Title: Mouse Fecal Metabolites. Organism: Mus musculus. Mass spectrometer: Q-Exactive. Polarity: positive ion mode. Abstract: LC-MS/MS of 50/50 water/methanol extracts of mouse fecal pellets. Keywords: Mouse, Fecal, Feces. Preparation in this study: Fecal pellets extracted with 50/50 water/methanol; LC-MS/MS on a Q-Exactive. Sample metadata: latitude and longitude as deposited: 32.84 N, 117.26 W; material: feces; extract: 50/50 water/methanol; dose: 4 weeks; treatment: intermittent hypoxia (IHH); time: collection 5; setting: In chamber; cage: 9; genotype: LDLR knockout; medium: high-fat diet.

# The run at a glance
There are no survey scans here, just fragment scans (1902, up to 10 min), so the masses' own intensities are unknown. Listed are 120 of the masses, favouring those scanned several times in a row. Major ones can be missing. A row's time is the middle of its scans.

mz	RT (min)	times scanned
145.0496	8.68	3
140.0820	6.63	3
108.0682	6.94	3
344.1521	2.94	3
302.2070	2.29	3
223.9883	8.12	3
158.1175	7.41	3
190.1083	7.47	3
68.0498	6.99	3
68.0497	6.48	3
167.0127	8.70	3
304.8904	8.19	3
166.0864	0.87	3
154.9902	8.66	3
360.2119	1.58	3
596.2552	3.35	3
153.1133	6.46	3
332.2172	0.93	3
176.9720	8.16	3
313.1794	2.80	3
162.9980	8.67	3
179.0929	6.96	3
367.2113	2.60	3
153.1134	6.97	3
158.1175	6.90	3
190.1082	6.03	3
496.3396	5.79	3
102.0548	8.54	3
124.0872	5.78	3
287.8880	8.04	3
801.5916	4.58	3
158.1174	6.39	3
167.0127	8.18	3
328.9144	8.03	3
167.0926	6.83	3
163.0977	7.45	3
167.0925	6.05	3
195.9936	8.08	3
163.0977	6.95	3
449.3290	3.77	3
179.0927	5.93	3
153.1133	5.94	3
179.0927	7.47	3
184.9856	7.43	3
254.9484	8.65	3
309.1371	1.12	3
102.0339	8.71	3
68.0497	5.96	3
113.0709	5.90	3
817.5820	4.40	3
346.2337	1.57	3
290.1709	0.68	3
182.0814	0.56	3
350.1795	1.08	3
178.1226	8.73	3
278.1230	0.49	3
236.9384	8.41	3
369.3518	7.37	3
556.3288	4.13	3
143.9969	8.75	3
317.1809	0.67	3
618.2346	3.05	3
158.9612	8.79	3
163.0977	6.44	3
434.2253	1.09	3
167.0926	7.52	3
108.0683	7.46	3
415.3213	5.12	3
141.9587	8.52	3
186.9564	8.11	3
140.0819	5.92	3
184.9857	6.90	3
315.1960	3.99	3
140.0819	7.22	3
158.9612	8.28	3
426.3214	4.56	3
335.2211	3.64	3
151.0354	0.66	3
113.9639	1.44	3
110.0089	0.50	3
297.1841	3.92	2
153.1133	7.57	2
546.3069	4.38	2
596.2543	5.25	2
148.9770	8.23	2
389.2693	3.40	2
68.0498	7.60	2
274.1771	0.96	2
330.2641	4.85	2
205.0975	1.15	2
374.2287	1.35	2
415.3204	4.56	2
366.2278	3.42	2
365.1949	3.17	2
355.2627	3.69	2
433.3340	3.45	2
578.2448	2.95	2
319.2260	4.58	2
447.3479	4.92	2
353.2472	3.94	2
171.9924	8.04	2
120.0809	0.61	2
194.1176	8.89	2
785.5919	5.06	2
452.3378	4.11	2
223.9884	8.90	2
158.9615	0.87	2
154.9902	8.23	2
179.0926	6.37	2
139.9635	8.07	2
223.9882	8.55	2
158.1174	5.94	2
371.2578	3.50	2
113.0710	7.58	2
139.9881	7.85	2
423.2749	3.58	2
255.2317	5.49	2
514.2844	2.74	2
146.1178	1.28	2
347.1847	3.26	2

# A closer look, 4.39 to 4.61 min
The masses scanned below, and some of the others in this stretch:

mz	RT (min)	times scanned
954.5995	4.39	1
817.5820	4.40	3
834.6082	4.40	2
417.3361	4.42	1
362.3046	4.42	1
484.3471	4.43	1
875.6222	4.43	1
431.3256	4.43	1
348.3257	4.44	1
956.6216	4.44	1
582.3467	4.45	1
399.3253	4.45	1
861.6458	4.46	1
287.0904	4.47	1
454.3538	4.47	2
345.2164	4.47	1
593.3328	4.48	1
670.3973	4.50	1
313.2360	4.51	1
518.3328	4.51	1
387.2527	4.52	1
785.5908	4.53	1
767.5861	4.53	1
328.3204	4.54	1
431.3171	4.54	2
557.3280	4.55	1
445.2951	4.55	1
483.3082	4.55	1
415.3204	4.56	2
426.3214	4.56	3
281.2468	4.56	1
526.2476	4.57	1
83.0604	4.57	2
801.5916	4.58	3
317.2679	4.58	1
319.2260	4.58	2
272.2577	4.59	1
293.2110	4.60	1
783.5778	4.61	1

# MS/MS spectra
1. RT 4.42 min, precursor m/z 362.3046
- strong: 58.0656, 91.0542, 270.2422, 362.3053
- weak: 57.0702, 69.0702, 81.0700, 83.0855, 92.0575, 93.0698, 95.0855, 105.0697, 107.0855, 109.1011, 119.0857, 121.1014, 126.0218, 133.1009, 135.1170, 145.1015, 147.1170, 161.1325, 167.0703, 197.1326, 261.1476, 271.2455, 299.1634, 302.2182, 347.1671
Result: Likely C[N+](C)(CCCCCCCCCCCCCC(=O)O)Cc1ccccc1 or a close isomer (C23H40NO2, [M]+). Estimated probability 0.74.
Peak assignments:
58.0656 C3H8N+
81.0700 C6H9+
91.0542 C7H7+
95.0855 C7H11+
109.1011 C8H13+
270.2422 C16H32NO2+ (loss of C7H8)
362.3053 C23H40NO2+ (precursor)

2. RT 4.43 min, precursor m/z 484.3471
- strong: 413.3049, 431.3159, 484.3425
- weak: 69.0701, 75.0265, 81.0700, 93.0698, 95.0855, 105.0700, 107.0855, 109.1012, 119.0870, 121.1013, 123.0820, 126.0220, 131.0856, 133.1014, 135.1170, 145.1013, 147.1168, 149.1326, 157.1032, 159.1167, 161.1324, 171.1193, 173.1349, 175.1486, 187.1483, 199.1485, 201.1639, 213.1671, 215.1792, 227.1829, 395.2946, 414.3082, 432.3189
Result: Small ions: 161.1324 C12H17+, 159.1167 C12H15+, 149.1326 C11H17+, 147.1168 C11H15+, 145.1013 C11H13+, 135.1170 C10H15+, 131.0856 C10H11+, 109.1012 C8H13+, 107.0855 C8H11+, 105.0700 C8H9+, 95.0855 C7H11+, 93.0698 C7H9+, 81.0700 C6H9+, 69.0701 C5H9+. No formula scored well. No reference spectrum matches.

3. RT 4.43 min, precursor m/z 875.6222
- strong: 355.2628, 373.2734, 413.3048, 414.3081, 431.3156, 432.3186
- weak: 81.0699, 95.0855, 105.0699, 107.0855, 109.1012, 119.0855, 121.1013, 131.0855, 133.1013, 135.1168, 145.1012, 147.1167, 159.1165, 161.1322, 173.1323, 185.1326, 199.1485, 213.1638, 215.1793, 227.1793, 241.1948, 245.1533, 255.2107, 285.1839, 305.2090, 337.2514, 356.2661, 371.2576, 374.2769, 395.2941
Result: Small ions: 173.1323 C13H17+, 161.1322 C12H17+, 159.1165 C12H15+, 147.1167 C11H15+, 145.1012 C11H13+, 135.1168 C10H15+, 119.0855 C9H11+, 107.0855 C8H11+, 95.0855 C7H11+, 81.0699 C6H9+. No formula scored well. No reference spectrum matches.

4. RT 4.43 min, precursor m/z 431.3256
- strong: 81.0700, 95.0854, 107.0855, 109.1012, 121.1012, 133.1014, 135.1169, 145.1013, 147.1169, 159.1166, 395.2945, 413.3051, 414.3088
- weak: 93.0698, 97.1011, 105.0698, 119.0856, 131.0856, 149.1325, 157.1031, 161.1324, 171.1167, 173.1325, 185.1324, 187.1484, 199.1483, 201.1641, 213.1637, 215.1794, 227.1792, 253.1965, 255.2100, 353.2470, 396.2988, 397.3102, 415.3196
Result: Small ions: 173.1325 C13H17+, 171.1167 C13H15+, 161.1324 C12H17+, 159.1166 C12H15+, 149.1325 C11H17+, 147.1169 C11H15+, 145.1013 C11H13+, 135.1169 C10H15+, 131.0856 C10H11+, 119.0856 C9H11+, 109.1012 C8H13+, 107.0855 C8H11+, 105.0698 C8H9+, 97.1011 C7H13+, 95.0854 C7H11+, 93.0698 C7H9+, 81.0700 C6H9+. No formula scored well. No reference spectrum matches.

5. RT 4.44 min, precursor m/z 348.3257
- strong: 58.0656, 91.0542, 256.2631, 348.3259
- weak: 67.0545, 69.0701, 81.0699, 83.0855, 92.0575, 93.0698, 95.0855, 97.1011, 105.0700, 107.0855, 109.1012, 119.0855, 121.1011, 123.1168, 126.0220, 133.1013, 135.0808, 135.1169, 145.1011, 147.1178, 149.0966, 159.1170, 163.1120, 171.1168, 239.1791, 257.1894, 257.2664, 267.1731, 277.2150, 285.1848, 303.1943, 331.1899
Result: Ion C23H42NO+, likely [M]+ of C23H42NO; structure open. Estimated probability 0.89.
Peak assignments:
58.0656 C3H8N+
81.0699 C6H9+
91.0542 C7H7+
95.0855 C7H11+
107.0855 C8H11+
109.1012 C8H13+
256.2631 C16H34NO+ (loss of C7H8)
348.3259 C23H42NO+ (precursor)
Candidates for C23H42NO [M]+, with the chance of each:
C[N+](C)(CCCCCCCCCCCCCCO)Cc1ccccc1 (in silico) 0.18
other 0.82

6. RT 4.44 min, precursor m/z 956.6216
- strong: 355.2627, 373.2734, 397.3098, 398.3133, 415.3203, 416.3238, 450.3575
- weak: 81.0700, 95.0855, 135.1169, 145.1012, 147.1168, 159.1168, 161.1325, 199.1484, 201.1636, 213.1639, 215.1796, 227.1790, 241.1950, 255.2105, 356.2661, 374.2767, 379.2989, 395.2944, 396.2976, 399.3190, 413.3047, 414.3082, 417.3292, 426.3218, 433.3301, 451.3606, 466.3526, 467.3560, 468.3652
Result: Ion formula probably C51H91NO13P+. Estimated probability 0.66.
Peak assignments:
145.1012 C11H13+
159.1168 C12H15+
213.1639 C16H21+
227.1790 C17H23+
241.1950 C18H25+
373.2734 C24H37O3+
396.2976 C19H42NO7+
415.3203 C27H43O3+
450.3575 C27H48NO4+
466.3526 C27H48NO5+
467.3560 C24H51O8+

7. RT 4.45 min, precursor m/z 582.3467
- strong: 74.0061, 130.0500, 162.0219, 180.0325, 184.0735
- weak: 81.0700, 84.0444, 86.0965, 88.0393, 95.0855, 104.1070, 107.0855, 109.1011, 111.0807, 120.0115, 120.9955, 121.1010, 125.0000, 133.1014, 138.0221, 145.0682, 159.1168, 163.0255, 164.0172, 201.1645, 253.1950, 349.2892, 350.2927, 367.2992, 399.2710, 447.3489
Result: Small ions: 130.0500 C5H8NO3+, 104.1070 C5H14NO+, 88.0393 C3H6NO2+, 86.0965 C5H12N+. Tentative formulas, best first: C31H52NO7S+, score 0.19. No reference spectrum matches.

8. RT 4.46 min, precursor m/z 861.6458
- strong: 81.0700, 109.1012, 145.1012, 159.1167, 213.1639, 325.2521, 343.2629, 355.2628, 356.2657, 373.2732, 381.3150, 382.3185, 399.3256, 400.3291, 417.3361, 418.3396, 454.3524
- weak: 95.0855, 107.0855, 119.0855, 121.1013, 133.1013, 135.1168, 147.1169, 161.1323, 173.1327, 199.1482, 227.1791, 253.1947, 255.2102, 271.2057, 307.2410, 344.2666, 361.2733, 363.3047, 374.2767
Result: Small ions: 173.1327 C13H17+, 161.1323 C12H17+, 159.1167 C12H15+, 147.1169 C11H15+, 145.1012 C11H13+, 135.1168 C10H15+, 119.0855 C9H11+, 109.1012 C8H13+, 107.0855 C8H11+, 95.0855 C7H11+, 81.0700 C6H9+. No formula scored well. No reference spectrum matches.

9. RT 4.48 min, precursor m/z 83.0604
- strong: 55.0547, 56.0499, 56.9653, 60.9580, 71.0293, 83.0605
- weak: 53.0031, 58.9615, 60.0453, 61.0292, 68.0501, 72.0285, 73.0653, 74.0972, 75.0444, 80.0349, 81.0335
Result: [M+H]+ of C4H6N2; best candidate, uncertain: Fomepizole, Cc1cn[nH]c1. Estimated probability 0.67.
Peak assignments:
56.0499 C3H6N+ (loss of HCN)
83.0605 C4H7N2+ (precursor)
Candidates for C4H6N2 [M+H]+, with the chance of each:
Fomepizole, Cc1cn[nH]c1 0.67
4-methylimidazole, Cc1cnc[nH]1 0.07
other 0.26

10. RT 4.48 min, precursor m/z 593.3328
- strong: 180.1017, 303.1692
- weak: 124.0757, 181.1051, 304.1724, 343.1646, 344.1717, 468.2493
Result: [M+H]+ of C33H44N4O6; best candidate, uncertain: Urobilinogen, CCC1=C(C)C(Cc2[nH]c(Cc3[nH]c(CC4NC(=O)C(C)=C4CC)c(C)c3CCC(=O)O)c(CCC(=O)O)c2C)NC1=O. Estimated probability 0.65.
Peak assignments:
124.0757 C7H10NO+
180.1017 C10H14NO2+
303.1692 C17H23N2O3+
Candidates for C33H44N4O6 [M+H]+, with the chance of each:
Urobilinogen, CCC1=C(C)C(Cc2[nH]c(Cc3[nH]c(CC4NC(=O)C(C)=C4CC)c(C)c3CCC(=O)O)c(CCC(=O)O)c2C)NC1=O 0.65
CCC1=C(C)C(Cc2[nH]c(Cc3[nH]c(CC4NC(=O)C(CC)=C4C)c(C)c3CCC(=O)O)c(CCC(=O)O)c2C)NC1=O 0.06
other 0.29

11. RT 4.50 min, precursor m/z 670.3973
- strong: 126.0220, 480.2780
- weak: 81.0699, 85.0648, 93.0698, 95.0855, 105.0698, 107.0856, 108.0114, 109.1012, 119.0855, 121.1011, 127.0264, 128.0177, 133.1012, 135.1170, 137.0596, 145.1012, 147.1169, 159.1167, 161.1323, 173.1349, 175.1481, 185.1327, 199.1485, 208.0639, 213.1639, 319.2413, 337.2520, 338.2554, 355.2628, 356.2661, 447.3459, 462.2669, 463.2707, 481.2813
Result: Ion formula probably C35H60NO9S+. Estimated probability 0.72.
Peak assignments:
126.0220 C2H8NO3S+
147.1169 C11H15+
159.1167 C12H15+
161.1323 C12H17+
208.0639 C7H14NO4S+
319.2413 C24H31+
337.2520 C24H33O+
355.2628 C24H35O2+
480.2780 C26H42NO5S+ (loss of C9H18O4)

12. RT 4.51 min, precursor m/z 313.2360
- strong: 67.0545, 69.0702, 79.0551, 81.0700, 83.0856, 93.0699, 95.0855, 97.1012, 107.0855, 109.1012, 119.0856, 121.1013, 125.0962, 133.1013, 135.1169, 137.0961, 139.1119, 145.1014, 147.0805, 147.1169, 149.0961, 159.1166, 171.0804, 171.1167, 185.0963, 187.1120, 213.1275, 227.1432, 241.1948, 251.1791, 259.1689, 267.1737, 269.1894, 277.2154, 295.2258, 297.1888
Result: Composition C18H33O4+; not identified further. Estimated probability 1.00.
Peak assignments:
67.0545 C5H7+
69.0702 C5H9+
79.0551 C6H7+
81.0700 C6H9+
83.0856 C6H11+
93.0699 C7H9+
95.0855 C7H11+
97.1012 C7H13+
107.0855 C8H11+
109.1012 C8H13+
119.0856 C9H11+
125.0962 C8H13O+ (loss of C10H20O3)
135.1169 C10H15+ (loss of C8H18O4)
137.0961 C9H13O+ (loss of C9H20O3)
139.1119 C9H15O+ (loss of C9H18O3)
145.1014 C11H13+
147.0805 C10H11O+
147.1169 C11H15+
149.0961 C10H13O+
159.1166 C12H15+
171.1167 C13H15+
241.1948 C18H25+
277.2154 C18H29O2+ (loss of 2 H2O)
295.2258 C18H31O3+ (loss of H2O)

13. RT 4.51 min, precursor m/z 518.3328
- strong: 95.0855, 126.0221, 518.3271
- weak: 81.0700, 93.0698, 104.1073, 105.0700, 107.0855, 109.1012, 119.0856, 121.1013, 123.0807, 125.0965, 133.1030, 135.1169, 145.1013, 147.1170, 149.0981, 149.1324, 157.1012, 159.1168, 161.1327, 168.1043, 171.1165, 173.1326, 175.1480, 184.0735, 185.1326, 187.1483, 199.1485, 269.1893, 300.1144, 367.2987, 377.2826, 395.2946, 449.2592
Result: Small ions: 173.1326 C13H17+, 171.1165 C13H15+, 161.1327 C12H17+, 159.1168 C12H15+, 157.1012 C12H13+, 149.1324 C11H17+, 147.1170 C11H15+, 145.1013 C11H13+, 135.1169 C10H15+, 119.0856 C9H11+, 109.1012 C8H13+, 107.0855 C8H11+, 105.0700 C8H9+, 104.1073 C5H14NO+, 95.0855 C7H11+, 93.0698 C7H9+, 81.0700 C6H9+. No formula scored well. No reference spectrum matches.

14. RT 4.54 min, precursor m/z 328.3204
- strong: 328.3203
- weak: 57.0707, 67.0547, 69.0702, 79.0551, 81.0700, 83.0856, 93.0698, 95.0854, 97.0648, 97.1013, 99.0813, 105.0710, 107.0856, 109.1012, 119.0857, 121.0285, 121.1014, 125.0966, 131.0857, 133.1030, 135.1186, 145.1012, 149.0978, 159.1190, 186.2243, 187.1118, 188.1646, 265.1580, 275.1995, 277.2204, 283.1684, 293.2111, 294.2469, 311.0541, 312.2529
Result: Small ions: 119.0857 C9H11+, 109.1012 C8H13+, 107.0856 C8H11+, 105.0710 C8H9+, 99.0813 C6H11O+, 97.1013 C7H13+, 95.0854 C7H11+, 93.0698 C7H9+, 83.0856 C6H11+, 81.0700 C6H9+, 79.0551 C6H7+, 69.0702 C5H9+, 67.0547 C5H7+, 57.0707 C4H9+. No formula scored well. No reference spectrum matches.

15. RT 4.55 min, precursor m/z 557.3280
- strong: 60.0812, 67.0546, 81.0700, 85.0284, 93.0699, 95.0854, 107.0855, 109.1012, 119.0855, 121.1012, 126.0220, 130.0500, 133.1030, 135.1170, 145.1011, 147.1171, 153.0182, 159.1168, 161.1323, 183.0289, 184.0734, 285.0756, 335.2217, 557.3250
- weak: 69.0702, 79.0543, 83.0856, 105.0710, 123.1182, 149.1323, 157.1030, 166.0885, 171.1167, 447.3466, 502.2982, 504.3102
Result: Small ions: 171.1167 C13H15+, 161.1323 C12H17+, 159.1168 C12H15+, 149.1323 C11H17+, 147.1171 C11H15+, 145.1011 C11H13+, 135.1170 C10H15+, 130.0500 C5H8NO3+, 119.0855 C9H11+, 109.1012 C8H13+, 107.0855 C8H11+, 105.0710 C8H9+, 95.0854 C7H11+, 93.0699 C7H9+, 85.0284 C4H5O2+, 83.0856 C6H11+, 81.0700 C6H9+, 79.0543 C6H7+, 69.0702 C5H9+, 67.0546 C5H7+, 60.0812 C3H10N+. No formula scored well. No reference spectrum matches.

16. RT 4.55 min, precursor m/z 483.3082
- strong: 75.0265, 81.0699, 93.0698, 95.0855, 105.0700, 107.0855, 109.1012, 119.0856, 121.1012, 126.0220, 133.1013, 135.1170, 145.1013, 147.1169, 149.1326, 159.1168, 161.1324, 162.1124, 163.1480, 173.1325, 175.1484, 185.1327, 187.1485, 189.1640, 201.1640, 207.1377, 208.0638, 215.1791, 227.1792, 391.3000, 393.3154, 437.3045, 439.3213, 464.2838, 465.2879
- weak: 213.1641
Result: Ion formula probably C30H43O5+. Estimated probability 0.70.
Peak assignments:
81.0699 C6H9+
93.0698 C7H9+
95.0855 C7H11+
105.0700 C8H9+
107.0855 C8H11+
109.1012 C8H13+
119.0856 C9H11+
135.1170 C10H15+
145.1013 C11H13+
147.1169 C11H15+
149.1326 C11H17+
159.1168 C12H15+
161.1324 C12H17+
163.1480 C12H19+
173.1325 C13H17+
175.1484 C13H19+
185.1327 C14H17+
187.1485 C14H19+
189.1640 C14H21+
201.1640 C15H21+
207.1377 C13H19O2+
213.1641 C16H21+
215.1791 C16H23+
227.1792 C17H23+
391.3000 C28H39O+ (loss of C2H4O4)
393.3154 C28H41O+ (loss of C2H2O4)
437.3045 C29H41O3+ (loss of CH2O2)
439.3213 C29H43O3+ (loss of CO2)

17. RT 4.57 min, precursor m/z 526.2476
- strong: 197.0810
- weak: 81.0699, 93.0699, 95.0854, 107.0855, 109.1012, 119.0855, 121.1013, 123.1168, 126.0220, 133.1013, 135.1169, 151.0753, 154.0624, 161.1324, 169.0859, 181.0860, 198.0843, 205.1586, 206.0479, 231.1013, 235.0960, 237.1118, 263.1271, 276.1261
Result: Small ions: 123.1168 C9H15+, 95.0854 C7H11+. No formula scored well. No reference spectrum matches.

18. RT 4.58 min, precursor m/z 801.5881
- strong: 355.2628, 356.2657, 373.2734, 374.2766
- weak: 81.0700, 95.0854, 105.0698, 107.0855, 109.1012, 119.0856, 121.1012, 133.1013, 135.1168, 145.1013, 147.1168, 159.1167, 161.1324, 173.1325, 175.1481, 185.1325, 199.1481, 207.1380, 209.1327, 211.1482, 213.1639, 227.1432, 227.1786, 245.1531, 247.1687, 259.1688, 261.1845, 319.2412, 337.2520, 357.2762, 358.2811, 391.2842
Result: Small ions: 161.1324 C12H17+, 159.1167 C12H15+, 147.1168 C11H15+, 145.1013 C11H13+, 81.0700 C6H9+. No formula scored well. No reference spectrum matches.

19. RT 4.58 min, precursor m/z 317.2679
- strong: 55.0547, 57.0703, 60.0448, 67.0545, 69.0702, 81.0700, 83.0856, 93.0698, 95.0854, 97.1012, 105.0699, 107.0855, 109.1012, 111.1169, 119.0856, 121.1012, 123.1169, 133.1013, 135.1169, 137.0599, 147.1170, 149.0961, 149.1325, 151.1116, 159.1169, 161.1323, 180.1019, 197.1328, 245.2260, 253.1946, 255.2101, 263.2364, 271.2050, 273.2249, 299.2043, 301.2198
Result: Ion C18H37O4+, likely [M+H]+ of C18H36O4; structure open. Estimated probability 0.99. Class: Fatty Acyls.
Peak assignments:
55.0547 C4H7+
57.0703 C4H9+
67.0545 C5H7+
69.0702 C5H9+
81.0700 C6H9+
83.0856 C6H11+
93.0698 C7H9+
95.0854 C7H11+
97.1012 C7H13+
105.0699 C8H9+
107.0855 C8H11+
109.1012 C8H13+
111.1169 C8H15+
119.0856 C9H11+
123.1169 C9H15+
135.1169 C10H15+
147.1170 C11H15+
149.0961 C10H13O+
149.1325 C11H17+
151.1116 C10H15O+
159.1169 C12H15+
161.1323 C12H17+
245.2260 C18H29+
263.2364 C18H31O+ (loss of 3 H2O)

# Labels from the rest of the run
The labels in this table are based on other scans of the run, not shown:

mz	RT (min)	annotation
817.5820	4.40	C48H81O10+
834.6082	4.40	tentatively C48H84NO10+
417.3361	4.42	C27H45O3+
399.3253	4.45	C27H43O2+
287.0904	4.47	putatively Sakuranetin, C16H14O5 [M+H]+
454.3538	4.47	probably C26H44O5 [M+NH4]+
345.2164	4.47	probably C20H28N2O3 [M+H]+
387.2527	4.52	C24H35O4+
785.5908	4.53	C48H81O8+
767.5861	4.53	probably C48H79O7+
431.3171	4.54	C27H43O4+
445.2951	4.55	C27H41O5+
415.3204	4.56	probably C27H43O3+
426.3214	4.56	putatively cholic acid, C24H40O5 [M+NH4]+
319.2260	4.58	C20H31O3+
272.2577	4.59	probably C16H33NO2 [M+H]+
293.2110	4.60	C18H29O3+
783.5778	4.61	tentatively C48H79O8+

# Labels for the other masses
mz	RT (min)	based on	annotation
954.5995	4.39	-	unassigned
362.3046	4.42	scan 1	likely C[N+](C)(CCCCCCCCCCCCCC(=O)O)Cc1ccccc1 or an isomer, C23H40NO2 [M]+
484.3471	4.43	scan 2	unassigned
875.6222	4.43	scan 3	unassigned
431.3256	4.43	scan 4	unassigned
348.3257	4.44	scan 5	probably C23H42NO [M]+
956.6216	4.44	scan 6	tentatively C51H91NO13P+
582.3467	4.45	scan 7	unassigned
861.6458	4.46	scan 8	unassigned
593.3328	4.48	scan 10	tentatively Urobilinogen, C33H44N4O6 [M+H]+
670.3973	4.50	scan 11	tentatively C35H60NO9S+
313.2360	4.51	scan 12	C18H33O4+
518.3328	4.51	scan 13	unassigned
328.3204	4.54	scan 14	unassigned
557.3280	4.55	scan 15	unassigned
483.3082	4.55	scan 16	tentatively C30H43O5+
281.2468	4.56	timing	probably [M+H-2H2O]+ of the molecule that gives 317.2679 (C18H36O4)
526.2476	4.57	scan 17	unassigned
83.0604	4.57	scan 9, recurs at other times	tentatively Fomepizole, C4H6N2 [M+H]+ (perhaps background, or a peak's tail)
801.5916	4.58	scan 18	unassigned
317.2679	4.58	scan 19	probably C18H36O4 [M+H]+

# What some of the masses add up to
- At 4.58 min, 2 masses probably come from one molecule, C18H36O4: 317.2679 [M+H]+ and 281.2468 [M+H-2H2O]+.